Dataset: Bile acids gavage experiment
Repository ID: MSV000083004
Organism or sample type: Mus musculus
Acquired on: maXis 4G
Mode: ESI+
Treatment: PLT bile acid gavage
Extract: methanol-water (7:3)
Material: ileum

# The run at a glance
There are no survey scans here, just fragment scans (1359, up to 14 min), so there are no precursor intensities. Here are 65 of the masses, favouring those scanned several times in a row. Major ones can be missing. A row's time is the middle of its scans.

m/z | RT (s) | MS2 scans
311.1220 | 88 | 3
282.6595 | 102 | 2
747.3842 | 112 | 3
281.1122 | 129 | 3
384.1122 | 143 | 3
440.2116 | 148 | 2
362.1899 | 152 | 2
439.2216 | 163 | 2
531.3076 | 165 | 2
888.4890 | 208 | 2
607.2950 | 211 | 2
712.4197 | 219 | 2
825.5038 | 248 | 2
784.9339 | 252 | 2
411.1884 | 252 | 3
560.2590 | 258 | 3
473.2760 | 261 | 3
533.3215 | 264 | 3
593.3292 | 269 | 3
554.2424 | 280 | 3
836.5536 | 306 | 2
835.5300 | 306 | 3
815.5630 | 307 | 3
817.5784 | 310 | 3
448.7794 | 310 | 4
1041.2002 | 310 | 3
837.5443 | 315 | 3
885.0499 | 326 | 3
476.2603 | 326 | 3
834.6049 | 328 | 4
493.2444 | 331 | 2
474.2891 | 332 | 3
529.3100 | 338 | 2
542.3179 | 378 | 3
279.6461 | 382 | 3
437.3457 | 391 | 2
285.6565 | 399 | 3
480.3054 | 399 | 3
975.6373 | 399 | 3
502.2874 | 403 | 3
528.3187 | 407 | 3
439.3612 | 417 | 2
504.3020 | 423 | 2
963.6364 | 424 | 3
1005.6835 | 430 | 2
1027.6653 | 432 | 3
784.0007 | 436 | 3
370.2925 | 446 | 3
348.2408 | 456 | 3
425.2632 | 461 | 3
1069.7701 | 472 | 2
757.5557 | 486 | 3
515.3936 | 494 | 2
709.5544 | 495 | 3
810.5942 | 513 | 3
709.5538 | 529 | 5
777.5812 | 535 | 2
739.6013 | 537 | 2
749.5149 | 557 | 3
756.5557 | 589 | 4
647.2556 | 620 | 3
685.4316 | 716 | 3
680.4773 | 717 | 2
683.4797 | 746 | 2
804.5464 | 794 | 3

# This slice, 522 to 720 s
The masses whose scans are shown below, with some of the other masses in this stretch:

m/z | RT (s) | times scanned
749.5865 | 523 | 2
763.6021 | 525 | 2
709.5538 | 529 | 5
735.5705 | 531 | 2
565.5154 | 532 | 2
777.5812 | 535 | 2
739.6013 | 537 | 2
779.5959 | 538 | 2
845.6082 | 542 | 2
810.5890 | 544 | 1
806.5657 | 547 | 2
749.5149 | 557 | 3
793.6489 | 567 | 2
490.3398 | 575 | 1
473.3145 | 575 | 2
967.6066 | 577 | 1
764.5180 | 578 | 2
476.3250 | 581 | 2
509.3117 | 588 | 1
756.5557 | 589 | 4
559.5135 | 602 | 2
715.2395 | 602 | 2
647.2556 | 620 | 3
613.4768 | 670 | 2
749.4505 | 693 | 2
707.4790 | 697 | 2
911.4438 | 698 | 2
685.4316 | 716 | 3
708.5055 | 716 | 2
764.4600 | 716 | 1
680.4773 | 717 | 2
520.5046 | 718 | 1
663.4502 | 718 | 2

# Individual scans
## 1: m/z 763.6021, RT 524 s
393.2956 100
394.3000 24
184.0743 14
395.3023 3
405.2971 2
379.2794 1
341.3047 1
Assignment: Best ion formula, uncertain: C42H85NO8P+. What was isolated is the M+1 isotope of that ion.

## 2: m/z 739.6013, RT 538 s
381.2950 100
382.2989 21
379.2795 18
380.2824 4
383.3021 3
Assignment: Ion formula C42H84NaO8+; adduct and structure open. This scan alone may not settle the call.

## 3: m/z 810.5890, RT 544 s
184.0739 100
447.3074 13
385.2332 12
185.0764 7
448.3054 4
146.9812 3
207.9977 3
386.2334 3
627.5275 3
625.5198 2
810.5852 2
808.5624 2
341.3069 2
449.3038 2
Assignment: Best ion formula, uncertain: C44H86NNaO8P+. This scan alone may not settle the call. (p = 0.69)

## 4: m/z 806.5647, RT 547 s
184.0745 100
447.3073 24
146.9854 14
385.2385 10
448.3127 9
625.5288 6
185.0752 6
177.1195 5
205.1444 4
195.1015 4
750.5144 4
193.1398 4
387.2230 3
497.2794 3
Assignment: Likely the lipid PC 38:6 (C46H80NO8P, [M+H]+). (p = 0.81)

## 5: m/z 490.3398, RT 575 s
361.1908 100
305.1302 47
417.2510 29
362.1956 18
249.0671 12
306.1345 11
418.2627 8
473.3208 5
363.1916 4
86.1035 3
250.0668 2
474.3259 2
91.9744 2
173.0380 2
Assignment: Best ion formula, uncertain: C29H49NO3P+. This scan alone may not settle the call.

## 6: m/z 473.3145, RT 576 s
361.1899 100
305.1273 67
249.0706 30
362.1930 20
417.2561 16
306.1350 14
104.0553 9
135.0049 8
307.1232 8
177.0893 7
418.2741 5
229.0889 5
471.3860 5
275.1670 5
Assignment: Precursor loses C4H8 to 417.2561. Best ion formula, uncertain: C29H46O3P+. Another ion of the same compound would help confirm this.

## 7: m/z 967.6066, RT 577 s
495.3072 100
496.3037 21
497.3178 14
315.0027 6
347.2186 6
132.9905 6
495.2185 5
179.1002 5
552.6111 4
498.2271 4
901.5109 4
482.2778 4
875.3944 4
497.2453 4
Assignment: Likely formula C29H45O3P ([2M+Na]+, ion C58H90NaO6P2+). (p = 0.79) Class: Benzene and substituted derivatives. Another ion of the same compound would help confirm this.

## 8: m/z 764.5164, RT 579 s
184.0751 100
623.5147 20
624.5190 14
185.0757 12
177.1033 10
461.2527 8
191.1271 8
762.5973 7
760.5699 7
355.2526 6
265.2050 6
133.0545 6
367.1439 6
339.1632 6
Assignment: Ion formula C43H75NO8P+; adduct and structure open. (p = 0.93) Class: Glycerophospholipids. This scan alone may not settle the call.

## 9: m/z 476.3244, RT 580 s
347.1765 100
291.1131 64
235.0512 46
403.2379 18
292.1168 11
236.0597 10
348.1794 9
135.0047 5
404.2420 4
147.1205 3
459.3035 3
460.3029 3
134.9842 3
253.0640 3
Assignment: Best ion formula, uncertain: C28H47NO3P+. This scan alone may not settle the call.

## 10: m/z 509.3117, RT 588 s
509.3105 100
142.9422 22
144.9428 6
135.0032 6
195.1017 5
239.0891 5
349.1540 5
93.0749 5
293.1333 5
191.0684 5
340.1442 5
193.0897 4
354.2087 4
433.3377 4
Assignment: Unknown.

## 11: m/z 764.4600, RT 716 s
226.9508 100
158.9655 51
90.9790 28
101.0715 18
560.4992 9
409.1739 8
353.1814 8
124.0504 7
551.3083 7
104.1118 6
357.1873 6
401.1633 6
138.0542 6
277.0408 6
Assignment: By mass alone: 124.0504 C5H6N3O+, 101.0715 C4H9N2O+.

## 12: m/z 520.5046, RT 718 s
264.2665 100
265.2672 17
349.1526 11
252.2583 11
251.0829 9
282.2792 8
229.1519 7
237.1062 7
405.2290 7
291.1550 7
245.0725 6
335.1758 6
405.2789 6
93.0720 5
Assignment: Ion formula C34H66NO2+; adduct and structure open.

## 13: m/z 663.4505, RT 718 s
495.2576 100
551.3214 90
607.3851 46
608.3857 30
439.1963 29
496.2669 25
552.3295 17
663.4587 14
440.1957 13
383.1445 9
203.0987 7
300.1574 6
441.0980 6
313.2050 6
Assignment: Best ion formula, uncertain: C42H64O4P+. Much of the strong signal is not assigned to this ion.

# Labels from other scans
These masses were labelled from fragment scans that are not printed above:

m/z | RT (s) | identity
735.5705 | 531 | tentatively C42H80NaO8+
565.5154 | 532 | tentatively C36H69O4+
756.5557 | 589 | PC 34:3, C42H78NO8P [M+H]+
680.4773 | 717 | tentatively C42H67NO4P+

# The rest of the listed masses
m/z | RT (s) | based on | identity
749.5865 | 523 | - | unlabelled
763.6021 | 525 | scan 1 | perhaps an isotope peak of C42H85NO8P+
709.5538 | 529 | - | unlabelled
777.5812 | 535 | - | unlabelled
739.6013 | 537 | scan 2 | probably C42H84NaO8+
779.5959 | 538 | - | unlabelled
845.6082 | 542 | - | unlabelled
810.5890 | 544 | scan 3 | tentatively C44H86NNaO8P+
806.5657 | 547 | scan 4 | likely PC 38:6, C46H80NO8P [M+H]+
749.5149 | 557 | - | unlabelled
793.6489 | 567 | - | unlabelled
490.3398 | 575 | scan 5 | tentatively C29H49NO3P+
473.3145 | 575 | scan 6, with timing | probably [M+H]+ of the molecule that gives 967.6066 (C29H45O3P)
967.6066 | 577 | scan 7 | probably C29H45O3P [2M+Na]+
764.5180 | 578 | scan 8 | probably C43H75NO8P+
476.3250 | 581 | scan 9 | tentatively C28H47NO3P+
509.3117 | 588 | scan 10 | unlabelled
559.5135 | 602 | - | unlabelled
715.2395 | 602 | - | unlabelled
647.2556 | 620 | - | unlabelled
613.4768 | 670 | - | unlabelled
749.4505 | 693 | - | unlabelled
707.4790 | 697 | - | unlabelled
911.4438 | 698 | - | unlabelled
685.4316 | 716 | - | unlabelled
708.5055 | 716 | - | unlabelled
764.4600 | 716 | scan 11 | unlabelled
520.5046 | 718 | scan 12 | probably C34H66NO2+
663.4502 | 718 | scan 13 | tentatively C42H64O4P+ (the spectrum may be mixed)

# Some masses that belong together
- At 577 s, 2 masses probably come from one molecule, C29H45O3P: 967.6066 [2M+Na]+ and 473.3145 [M+H]+.